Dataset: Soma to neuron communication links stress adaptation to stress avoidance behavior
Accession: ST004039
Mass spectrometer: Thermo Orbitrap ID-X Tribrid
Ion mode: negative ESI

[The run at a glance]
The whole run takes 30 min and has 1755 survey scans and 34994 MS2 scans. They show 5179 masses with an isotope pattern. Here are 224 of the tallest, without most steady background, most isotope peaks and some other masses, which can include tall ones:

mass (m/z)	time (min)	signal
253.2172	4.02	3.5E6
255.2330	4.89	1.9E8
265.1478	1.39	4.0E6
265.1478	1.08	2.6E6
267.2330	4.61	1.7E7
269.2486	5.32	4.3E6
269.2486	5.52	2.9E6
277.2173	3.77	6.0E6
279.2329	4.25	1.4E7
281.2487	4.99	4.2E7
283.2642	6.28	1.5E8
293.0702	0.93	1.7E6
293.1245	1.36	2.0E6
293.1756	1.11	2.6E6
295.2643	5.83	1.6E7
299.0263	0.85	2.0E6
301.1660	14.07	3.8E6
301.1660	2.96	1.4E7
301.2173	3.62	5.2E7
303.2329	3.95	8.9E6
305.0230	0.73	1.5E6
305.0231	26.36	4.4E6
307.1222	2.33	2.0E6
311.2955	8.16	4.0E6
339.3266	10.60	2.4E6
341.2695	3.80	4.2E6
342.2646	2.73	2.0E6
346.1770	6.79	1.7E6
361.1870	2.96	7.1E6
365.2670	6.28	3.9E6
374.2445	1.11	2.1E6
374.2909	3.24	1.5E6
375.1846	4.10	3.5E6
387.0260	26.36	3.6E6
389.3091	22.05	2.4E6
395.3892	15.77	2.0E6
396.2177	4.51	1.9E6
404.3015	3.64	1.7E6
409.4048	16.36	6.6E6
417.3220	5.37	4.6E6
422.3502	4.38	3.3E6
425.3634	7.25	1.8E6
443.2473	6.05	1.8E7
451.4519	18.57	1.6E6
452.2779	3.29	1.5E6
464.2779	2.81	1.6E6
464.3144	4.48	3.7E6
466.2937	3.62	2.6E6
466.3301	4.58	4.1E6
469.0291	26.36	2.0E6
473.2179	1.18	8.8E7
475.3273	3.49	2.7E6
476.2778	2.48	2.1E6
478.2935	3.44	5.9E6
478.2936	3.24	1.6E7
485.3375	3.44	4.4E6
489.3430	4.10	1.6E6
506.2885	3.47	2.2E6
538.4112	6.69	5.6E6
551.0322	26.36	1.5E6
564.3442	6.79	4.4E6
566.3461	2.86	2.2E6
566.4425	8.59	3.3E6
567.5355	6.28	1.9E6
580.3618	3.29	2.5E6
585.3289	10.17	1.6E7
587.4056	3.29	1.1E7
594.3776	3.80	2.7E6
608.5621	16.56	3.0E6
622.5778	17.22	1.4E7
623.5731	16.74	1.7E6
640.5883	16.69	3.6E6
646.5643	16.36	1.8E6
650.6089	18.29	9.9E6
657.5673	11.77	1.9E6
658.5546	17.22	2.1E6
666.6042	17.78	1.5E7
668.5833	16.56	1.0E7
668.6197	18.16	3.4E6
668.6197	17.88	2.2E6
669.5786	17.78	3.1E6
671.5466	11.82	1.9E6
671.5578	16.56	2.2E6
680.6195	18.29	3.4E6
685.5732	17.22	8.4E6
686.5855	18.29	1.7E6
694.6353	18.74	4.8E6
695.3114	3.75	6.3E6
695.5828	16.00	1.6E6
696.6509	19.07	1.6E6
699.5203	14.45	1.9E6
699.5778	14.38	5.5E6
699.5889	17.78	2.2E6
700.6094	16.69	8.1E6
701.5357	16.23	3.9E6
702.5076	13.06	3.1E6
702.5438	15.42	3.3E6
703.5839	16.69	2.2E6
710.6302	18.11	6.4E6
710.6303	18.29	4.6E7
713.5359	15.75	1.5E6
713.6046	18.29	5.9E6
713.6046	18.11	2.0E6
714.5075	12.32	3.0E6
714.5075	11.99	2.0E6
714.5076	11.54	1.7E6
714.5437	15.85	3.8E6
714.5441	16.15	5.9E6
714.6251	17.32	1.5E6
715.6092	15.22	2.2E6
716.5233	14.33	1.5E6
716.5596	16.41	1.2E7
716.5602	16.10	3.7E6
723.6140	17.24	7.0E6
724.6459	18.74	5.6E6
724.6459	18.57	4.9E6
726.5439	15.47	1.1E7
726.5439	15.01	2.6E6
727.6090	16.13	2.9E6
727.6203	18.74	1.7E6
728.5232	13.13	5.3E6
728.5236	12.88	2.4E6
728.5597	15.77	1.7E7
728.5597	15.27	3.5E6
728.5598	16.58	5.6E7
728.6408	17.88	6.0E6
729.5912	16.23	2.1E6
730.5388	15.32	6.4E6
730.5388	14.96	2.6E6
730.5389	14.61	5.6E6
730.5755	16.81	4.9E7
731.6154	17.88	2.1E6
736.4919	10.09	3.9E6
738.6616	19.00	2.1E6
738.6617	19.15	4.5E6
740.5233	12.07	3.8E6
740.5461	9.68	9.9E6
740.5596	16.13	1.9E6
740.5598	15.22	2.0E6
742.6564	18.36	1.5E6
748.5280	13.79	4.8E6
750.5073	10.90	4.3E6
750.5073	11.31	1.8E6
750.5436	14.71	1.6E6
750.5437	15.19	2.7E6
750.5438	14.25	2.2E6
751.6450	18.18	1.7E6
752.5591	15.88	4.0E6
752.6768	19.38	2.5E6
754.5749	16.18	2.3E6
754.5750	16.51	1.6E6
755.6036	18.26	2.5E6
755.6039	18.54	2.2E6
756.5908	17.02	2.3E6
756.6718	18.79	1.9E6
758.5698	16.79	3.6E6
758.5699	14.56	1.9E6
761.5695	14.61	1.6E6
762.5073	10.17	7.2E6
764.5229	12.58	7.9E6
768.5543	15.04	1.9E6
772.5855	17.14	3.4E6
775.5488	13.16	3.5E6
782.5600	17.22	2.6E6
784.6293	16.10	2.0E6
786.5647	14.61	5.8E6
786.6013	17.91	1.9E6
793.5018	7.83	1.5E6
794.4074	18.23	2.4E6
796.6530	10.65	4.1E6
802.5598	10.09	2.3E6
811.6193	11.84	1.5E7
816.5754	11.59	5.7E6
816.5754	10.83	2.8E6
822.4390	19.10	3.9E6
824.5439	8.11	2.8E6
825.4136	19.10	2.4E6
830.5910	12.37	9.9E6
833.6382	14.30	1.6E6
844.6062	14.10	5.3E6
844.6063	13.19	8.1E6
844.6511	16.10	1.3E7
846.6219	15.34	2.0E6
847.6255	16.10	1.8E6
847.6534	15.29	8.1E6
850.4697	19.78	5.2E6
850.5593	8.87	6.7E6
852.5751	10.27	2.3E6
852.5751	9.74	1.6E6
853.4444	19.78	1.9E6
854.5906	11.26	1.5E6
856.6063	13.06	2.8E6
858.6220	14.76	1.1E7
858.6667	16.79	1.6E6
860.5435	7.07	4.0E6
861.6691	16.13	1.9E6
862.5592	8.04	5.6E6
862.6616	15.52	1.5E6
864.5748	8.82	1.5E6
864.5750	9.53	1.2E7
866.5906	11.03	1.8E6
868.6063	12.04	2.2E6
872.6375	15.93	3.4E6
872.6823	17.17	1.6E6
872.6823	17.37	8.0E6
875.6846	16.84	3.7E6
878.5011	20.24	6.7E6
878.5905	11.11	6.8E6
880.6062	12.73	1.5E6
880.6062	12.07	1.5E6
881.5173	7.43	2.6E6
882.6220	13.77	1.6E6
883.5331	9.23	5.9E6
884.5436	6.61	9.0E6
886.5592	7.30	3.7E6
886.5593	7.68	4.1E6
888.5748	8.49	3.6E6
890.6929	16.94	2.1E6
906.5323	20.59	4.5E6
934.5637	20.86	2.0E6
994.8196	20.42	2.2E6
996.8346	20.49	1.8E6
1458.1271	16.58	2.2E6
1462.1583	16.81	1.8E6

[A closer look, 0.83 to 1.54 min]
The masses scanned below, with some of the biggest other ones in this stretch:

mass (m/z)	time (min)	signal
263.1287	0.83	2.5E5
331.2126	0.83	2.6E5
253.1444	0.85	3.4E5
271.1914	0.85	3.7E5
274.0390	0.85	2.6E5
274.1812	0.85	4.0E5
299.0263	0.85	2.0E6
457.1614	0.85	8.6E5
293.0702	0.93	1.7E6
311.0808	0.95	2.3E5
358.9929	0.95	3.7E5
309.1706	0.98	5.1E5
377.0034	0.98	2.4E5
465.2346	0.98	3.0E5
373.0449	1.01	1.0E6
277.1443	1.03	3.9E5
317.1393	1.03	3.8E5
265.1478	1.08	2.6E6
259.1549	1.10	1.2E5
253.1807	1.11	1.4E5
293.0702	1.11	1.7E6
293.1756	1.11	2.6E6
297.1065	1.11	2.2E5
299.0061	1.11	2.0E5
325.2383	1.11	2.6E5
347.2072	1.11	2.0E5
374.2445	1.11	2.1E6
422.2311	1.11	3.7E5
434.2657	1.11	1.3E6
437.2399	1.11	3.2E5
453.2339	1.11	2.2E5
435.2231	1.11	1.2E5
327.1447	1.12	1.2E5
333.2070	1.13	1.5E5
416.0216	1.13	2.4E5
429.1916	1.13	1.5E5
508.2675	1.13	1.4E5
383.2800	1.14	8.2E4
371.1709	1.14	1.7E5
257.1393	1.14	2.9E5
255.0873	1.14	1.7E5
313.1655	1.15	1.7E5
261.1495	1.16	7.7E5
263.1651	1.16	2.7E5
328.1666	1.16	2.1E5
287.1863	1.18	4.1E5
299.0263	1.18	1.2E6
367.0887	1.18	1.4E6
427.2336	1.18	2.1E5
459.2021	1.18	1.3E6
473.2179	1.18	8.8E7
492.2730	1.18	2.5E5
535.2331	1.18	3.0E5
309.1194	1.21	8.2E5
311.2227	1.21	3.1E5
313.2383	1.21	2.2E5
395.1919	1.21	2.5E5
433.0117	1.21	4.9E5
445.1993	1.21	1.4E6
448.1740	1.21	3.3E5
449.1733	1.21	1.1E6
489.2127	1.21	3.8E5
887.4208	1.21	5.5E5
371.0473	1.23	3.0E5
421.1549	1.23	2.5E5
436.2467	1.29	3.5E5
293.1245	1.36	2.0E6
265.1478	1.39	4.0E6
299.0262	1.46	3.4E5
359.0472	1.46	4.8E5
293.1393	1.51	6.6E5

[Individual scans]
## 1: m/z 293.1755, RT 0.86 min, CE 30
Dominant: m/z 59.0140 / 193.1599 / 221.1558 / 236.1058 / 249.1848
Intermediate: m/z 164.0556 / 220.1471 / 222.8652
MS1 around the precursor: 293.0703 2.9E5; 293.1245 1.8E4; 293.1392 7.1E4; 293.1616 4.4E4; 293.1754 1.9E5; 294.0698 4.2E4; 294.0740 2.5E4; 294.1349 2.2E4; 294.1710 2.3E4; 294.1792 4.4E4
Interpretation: Likely formula C17H26O4 ([M-H]-, ion C17H25O4-). Confidence 0.90.
Fragment ions:
59.0140 C2H3O2-
193.1599 C13H21O- loss of C4H4O3
220.1471 C14H20O2-•
236.1058 C13H16O4-•

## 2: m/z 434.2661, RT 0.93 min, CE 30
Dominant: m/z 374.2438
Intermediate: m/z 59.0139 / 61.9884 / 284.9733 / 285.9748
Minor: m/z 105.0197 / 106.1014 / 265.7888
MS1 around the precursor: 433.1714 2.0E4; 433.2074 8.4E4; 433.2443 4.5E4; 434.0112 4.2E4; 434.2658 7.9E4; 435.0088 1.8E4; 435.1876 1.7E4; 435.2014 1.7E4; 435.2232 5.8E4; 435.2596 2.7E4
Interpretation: Tentative composition C23H36N3O5-.

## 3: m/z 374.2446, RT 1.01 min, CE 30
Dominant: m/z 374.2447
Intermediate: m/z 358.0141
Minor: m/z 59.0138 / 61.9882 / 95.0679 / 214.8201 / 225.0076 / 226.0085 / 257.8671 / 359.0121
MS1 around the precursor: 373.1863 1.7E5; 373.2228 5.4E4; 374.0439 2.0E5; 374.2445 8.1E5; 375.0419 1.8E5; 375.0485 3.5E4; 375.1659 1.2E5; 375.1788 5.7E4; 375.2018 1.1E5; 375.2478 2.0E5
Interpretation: Comes out with scan 2, and together they fit one molecule, C21H33N3O3, as [M+CH3COO]- there and [M-H]- here. Going by this scan only: Likely magnesium adduct ion: MgC17H38N2O3S-. Confidence 0.55.

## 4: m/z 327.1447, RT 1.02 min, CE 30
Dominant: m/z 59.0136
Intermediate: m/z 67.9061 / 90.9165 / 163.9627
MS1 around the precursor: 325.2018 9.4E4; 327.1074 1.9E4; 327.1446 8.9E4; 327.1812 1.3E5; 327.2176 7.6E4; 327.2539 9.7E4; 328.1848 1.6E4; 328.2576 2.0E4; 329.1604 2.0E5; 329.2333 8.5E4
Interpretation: Tentative composition C16H23O7-. Confidence 0.90. The spectrum may be mixed.
Fragment ions:
59.0136 C2H3O2-

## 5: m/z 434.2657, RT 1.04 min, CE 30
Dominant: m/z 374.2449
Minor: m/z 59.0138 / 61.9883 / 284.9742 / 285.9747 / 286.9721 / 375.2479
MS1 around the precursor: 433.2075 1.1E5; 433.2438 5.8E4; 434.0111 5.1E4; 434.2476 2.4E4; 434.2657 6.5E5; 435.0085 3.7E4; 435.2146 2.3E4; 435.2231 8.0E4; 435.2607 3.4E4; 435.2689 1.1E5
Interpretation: Likely formula C21H33N3O3 ([M+CH3COO]-, ion C23H36N3O5-). Confidence 0.78.
Fragment ions:
59.0138 C2H3O2-
374.2449 C21H32N3O3- loss of C2H4O2
Possible structures for C21H33N3O3 [M+CH3COO]- (probability):
0.49 CC(C)(C)C(=O)Nc1cc(NC(=O)C(C)(C)C)cc(NC(=O)C(C)(C)C)c1
0.04 N-[3,5-bis(3-methylbutanoylamino)phenyl]-3-methylbutanamide, CC(C)CC(=O)Nc1cc(NC(=O)CC(C)C)cc(NC(=O)CC(C)C)c1
0.47 something else

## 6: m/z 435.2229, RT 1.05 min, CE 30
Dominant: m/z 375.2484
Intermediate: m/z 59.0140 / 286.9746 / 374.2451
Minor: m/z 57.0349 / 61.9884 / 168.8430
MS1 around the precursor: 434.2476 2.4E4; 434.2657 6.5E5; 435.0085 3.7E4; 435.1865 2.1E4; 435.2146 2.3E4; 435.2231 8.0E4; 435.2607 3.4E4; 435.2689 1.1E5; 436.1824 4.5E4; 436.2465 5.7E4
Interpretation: The ion is C20H35O10-. This ion alone may not settle the call. Some main peaks are unassigned, so the spectrum may be mixed. The spectrum may be mixed.

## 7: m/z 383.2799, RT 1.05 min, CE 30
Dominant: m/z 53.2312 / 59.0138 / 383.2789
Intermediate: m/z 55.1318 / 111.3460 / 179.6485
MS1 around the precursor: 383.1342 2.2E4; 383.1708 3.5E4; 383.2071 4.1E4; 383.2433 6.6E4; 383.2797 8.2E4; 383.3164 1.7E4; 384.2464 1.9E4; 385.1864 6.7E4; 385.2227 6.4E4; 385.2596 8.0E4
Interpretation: Tentative composition C22H39O5-. This scan alone may not settle the call. The spectrum may be mixed.

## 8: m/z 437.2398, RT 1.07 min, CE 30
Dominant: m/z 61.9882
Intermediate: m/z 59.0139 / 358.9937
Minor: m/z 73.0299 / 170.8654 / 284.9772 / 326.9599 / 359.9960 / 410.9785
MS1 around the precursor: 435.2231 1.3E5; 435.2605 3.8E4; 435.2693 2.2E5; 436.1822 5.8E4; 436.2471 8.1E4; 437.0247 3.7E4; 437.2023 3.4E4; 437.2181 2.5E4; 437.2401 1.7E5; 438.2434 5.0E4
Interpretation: Comes out with scan 5, and together they fit one molecule, C21H33N3O3, as [M+CH3COO]- there and [M+NO3]- here. From this scan alone: Tentative formulas, best first: C21H33N4O6- 0.30.

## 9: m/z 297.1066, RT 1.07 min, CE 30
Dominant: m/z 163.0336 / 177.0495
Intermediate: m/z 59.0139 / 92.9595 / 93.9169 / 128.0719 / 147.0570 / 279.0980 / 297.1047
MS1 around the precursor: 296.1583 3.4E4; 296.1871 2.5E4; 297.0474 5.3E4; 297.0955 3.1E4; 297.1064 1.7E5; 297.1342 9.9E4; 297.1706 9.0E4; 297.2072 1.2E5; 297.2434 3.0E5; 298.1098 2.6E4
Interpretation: Tentative formulas, best first: C17H17N2OS- 0.16. The spectrum may be mixed.

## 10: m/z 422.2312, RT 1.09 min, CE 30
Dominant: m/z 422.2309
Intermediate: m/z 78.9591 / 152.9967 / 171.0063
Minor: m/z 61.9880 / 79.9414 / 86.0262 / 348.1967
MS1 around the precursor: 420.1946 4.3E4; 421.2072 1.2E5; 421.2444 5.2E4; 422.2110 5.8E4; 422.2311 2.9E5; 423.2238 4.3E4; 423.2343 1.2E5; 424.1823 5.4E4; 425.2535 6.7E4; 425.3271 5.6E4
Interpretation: Tentative composition C19H37NO7P-. Confidence 0.62.
Fragment ions:
78.9591 O3P-
152.9967 C3H6O5P-
171.0063 C3H8O6P-
422.2309 C19H37NO7P- (precursor)

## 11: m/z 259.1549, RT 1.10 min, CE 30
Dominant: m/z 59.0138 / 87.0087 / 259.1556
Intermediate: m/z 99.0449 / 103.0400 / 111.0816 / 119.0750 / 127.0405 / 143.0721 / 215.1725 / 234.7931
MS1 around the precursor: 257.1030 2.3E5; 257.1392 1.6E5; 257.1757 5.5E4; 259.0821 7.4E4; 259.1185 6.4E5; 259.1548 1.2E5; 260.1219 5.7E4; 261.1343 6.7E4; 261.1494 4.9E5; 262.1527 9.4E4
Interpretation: The ion is C13H23O5-. Confidence 1.00.
Fragment ions:
59.0138 C2H3O2-
87.0087 C3H3O3- loss of C10H20O2
99.0449 C5H7O2- loss of C8H16O3
103.0400 C4H7O3- loss of C9H16O2
111.0816 C7H11O- loss of C6H12O4
127.0405 C6H7O3- loss of C7H16O2
143.0721 C7H11O3- loss of C6H12O2
259.1556 C13H23O5- (precursor)

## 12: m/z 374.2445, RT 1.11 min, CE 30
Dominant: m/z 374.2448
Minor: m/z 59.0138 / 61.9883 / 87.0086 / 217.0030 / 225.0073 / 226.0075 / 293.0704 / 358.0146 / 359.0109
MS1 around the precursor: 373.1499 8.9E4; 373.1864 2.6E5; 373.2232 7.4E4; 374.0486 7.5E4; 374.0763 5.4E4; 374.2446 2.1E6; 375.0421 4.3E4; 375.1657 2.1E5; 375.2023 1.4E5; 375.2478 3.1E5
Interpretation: Comes out with scan 5, and together they fit one molecule, C21H33N3O3, as [M+CH3COO]- there and [M-H]- here. Going by this scan only: Likely magnesium adduct ion: MgC17H38N2O3S-. Confidence 0.55.

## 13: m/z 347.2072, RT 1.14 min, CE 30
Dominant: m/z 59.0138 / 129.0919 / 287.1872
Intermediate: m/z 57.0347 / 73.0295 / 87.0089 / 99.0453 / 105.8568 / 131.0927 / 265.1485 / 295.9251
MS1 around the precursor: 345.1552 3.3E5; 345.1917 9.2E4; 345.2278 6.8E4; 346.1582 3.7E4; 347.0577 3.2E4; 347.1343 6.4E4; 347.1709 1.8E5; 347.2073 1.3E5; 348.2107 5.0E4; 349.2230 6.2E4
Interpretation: The ion is C17H31O7-. Confidence 0.99.
Fragment ions:
57.0347 C3H5O-
59.0138 C2H3O2-
73.0295 C3H5O2-
87.0089 C3H3O3-
99.0453 C5H7O2-
129.0919 C7H13O2-
287.1872 C15H27O5- loss of C2H4O2

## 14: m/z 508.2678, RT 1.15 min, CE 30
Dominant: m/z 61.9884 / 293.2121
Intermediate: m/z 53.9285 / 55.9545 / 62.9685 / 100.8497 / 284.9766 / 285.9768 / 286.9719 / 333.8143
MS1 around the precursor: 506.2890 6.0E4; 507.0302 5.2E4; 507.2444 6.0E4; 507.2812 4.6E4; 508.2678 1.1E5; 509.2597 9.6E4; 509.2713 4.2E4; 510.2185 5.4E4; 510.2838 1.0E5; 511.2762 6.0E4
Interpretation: Tentative formulas, best first: C23H43NO9P- 0.37.

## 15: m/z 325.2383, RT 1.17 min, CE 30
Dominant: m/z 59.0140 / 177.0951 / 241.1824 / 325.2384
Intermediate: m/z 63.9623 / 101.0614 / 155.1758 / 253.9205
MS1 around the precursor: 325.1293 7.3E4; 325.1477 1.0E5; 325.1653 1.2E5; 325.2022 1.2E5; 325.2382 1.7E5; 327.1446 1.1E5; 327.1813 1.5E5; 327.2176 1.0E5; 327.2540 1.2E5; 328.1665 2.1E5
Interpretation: Tentative composition C19H33O4-. This scan alone may not settle the call. The spectrum may be mixed.

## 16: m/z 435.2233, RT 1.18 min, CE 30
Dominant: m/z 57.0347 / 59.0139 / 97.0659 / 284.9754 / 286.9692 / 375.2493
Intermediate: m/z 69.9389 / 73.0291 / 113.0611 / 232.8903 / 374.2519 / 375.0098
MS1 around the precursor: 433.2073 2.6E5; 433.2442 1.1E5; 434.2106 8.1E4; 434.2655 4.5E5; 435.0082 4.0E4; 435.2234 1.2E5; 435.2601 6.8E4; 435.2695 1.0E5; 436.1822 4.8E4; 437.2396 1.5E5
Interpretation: The ion is C20H35O10-. This ion alone may not settle the call. Some main peaks are unassigned, so the spectrum may be mixed. The spectrum may be mixed.

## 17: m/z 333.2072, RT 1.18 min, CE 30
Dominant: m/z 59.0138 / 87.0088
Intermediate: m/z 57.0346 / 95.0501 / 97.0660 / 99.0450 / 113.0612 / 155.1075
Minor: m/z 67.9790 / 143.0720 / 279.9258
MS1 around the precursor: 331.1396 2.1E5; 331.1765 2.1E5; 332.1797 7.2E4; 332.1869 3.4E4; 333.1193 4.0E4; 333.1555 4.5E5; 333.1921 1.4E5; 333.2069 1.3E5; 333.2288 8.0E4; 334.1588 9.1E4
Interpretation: The ion is C20H29O4-. Confidence 0.99.
Fragment ions:
57.0346 C3H5O-
59.0138 C2H3O2-
87.0088 C3H3O3-
95.0501 C6H7O-
97.0660 C6H9O-
99.0450 C5H7O2-
113.0612 C6H9O2-
143.0720 C7H11O3- loss of C13H18O
155.1075 C9H15O2- loss of C11H14O2

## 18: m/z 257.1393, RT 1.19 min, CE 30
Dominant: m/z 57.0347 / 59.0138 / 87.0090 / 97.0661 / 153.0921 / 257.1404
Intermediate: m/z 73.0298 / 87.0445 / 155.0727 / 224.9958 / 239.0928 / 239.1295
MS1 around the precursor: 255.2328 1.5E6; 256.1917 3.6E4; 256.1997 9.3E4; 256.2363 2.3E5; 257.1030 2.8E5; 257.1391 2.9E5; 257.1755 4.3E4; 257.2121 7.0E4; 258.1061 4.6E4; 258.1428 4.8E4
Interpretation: The ion is C13H21O5-. Confidence 1.00.
Fragment ions:
57.0347 C3H5O-
59.0138 C2H3O2- loss of C11H18O3
73.0298 C3H5O2- loss of C10H16O3
87.0090 C3H3O3- loss of C10H18O2
87.0445 C4H7O2- loss of C9H14O3
97.0661 C6H9O- loss of C7H12O4
153.0921 C9H13O2- loss of C4H8O3
239.1295 C13H19O4- loss of H2O
257.1404 C13H21O5- (precursor)

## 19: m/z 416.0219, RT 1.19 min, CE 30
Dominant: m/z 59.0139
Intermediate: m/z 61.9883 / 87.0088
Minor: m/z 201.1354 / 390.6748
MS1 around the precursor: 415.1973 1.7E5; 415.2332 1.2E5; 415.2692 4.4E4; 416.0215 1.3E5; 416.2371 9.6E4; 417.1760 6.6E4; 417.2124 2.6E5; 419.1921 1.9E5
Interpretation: Tentative formulas, best first: C13H10N3O13- 0.41; C14H14N3O8S2- 0.27. The spectrum may be mixed.

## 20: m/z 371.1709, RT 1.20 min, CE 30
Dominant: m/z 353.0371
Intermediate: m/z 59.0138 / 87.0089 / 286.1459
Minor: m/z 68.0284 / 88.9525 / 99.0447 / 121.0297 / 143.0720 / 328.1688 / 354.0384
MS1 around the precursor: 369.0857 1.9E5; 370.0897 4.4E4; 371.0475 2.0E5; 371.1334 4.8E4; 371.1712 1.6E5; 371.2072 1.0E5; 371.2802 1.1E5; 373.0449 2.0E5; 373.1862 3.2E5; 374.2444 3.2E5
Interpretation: Tentative composition C18H27O8-. This scan alone may not settle the call. Some main peaks are unassigned, so the spectrum may be mixed. The spectrum may be mixed.

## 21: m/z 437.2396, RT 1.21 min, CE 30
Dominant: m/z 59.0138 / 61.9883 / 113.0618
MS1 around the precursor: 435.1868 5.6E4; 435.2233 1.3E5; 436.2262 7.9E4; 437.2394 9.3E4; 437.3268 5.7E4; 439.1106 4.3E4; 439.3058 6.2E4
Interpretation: Comes out with scan 5, and together they fit one molecule, C21H33N3O3, as [M+CH3COO]- there and [M+NO3]- here. Without that clue: Tentative composition C20H37O10-. This ion alone may not settle the call. Confidence 0.60.
Fragment ions:
59.0138 C2H3O2-
113.0618 C6H9O2-

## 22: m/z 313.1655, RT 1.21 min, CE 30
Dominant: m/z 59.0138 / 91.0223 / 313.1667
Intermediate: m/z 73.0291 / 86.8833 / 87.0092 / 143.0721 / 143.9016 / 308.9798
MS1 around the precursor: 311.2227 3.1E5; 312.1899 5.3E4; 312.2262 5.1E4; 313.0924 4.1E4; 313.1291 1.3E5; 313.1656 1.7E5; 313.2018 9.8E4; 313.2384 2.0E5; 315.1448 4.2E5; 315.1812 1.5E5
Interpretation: The ion is C16H25O6-. This scan alone may not settle the call. Confidence 0.90. The spectrum may be mixed.
Fragment ions:
59.0138 C2H3O2-
73.0291 C3H5O2-
87.0092 C3H3O3-
143.0721 C7H11O3- loss of C9H14O3
313.1667 C16H25O6- (precursor)

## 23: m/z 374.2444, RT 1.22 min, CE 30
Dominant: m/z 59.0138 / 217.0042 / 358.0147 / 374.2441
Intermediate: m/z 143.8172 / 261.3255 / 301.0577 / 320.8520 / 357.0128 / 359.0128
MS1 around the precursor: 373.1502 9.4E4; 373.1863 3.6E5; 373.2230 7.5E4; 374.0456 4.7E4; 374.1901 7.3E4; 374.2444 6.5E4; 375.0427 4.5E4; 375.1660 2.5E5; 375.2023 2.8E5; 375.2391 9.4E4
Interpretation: Elutes with scan 5, and together they fit one molecule, C21H33N3O3, as [M+CH3COO]- there and [M-H]- here. That would make the ion C21H32N3O3-.

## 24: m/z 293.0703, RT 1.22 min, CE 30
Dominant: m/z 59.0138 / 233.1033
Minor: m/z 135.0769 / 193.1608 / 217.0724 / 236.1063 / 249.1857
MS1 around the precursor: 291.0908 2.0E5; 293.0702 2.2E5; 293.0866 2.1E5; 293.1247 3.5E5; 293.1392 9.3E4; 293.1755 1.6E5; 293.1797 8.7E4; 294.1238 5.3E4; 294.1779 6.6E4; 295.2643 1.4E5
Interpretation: Tentative formulas, best first: C11H17O7S- 0.46. The spectrum may be mixed.

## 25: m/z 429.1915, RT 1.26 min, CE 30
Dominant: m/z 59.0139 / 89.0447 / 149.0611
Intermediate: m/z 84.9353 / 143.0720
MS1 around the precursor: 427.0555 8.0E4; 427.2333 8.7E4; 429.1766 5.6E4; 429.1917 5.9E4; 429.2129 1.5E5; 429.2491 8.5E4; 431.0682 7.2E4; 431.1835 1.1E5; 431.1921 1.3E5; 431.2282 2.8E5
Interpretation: The ion is C24H29O7-. Confidence 0.91.
Fragment ions:
59.0139 C2H3O2-
143.0720 C7H11O3-
149.0611 C9H9O2-

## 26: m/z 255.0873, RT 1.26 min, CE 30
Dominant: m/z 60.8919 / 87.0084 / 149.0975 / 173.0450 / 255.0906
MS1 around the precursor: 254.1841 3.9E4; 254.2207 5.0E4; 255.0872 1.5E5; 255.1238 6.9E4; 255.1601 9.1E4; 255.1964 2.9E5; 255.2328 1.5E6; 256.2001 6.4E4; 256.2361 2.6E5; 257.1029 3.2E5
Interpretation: The ion is C12H15O6-. Confidence 0.95.
Fragment ions:
87.0084 C3H3O3- loss of C9H12O3
149.0975 C10H13O- loss of C2H2O5
173.0450 C7H9O5- loss of C5H6O

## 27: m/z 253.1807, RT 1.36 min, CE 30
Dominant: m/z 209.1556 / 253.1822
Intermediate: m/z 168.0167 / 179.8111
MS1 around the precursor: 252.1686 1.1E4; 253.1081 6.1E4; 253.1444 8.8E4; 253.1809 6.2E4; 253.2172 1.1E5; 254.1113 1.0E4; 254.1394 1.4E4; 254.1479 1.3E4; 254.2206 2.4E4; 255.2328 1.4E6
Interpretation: Likely formula C15H26O3 ([M-H]-, ion C15H25O3-). Confidence 0.78. The spectrum may be mixed.
Fragment ions:
209.1556 C13H21O2- loss of C2H4O
253.1822 C15H25O3- (precursor)

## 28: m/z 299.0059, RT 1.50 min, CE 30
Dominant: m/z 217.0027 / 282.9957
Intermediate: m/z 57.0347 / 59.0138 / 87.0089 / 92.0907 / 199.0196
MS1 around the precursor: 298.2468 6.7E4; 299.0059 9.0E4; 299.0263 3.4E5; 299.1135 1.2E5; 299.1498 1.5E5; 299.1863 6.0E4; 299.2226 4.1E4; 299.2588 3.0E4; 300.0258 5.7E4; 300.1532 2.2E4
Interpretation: No confident match or formula. The spectrum may be mixed.

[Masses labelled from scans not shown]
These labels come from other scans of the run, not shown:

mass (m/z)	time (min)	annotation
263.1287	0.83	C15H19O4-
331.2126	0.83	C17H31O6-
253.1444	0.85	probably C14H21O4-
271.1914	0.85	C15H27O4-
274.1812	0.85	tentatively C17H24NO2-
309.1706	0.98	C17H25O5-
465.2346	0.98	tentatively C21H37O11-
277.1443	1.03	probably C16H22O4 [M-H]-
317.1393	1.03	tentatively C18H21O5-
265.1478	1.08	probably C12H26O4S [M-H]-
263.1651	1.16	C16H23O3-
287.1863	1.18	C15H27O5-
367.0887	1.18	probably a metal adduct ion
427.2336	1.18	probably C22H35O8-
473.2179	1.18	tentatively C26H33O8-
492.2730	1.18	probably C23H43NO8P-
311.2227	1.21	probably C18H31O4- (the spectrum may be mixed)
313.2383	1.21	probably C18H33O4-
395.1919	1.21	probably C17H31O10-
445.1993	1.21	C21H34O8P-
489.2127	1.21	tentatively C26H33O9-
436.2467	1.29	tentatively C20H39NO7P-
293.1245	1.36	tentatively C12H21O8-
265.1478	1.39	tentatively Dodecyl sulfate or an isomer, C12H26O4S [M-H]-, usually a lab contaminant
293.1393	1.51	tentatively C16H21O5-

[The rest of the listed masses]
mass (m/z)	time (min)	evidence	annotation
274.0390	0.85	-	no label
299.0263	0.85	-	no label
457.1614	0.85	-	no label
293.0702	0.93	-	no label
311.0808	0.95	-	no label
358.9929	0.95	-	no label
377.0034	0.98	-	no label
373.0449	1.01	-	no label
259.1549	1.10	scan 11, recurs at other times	C13H23O5- (perhaps background, or a peak's tail)
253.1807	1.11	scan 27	probably C15H26O3 [M-H]- (the spectrum may be mixed)
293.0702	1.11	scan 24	no label
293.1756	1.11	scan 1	probably C17H26O4 [M-H]-
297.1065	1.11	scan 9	no label
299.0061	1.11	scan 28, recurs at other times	no label (perhaps background, or a peak's tail)
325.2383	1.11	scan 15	tentatively C19H33O4- (the spectrum may be mixed)
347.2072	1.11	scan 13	C17H31O7-
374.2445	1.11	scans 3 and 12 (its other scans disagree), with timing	probably [M-H]- of the molecule that gives 434.2657 (C21H33N3O3)
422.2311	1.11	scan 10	tentatively C19H37NO7P-
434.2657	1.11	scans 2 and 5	probably C21H33N3O3 [M+CH3COO]-
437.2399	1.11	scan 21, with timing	tentatively C20H37O10-, though it may just be [M+NO3]- of the molecule that gives 434.2657 (C21H33N3O3)
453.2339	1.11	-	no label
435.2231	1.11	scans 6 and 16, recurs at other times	probably C20H35O10- (the spectrum may be mixed) (perhaps background, or a peak's tail)
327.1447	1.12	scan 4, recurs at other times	tentatively C16H23O7- (the spectrum may be mixed) (perhaps background, or a peak's tail)
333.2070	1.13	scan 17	C20H29O4-
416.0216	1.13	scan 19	no label
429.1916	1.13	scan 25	C24H29O7-
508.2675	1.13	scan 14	no label
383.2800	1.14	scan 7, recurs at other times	tentatively C22H39O5- (the spectrum may be mixed) (perhaps background, or a peak's tail)
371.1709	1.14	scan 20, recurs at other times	tentatively C18H27O8- (the spectrum may be mixed) (perhaps background, or a peak's tail)
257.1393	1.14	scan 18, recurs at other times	C13H21O5- (perhaps background, or a peak's tail)
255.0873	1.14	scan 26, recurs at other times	C12H15O6- (perhaps background, or a peak's tail)
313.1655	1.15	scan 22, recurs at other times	probably C16H25O6- (the spectrum may be mixed) (perhaps background, or a peak's tail)
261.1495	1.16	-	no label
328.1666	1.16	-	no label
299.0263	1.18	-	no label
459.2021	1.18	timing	probably [M+HCOO]- of the molecule that gives 473.2179 (tentatively C24H30O6)
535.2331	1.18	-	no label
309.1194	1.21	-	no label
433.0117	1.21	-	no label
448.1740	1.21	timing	probably [M+NO3]- of the molecule that gives 445.1993 (C19H31O6P)
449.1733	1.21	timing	probably [M+Cl]- of the molecule that gives 473.2179 (tentatively C24H30O6)
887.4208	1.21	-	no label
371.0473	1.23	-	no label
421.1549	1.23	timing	probably [M+Cl]- of the molecule that gives 445.1993 (C19H31O6P)
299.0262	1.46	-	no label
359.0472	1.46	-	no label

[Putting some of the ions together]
- At 1.11 min, 2 masses probably come from one molecule, C21H33N3O3: 434.2657 [M+CH3COO]- and 374.2445 [M-H]-.
- At 1.18 min, 3 masses probably come from one molecule, C24H30O6: 473.2179 [M+CH3COO]-, 459.2021 [M+HCOO]- and 449.1733 [M+Cl]-.
- At 1.21 min, 3 masses probably come from one molecule, C19H31O6P: 445.1993 [M+CH3COO]-, 421.1549 [M+Cl]- and 448.1740 [M+NO3]-.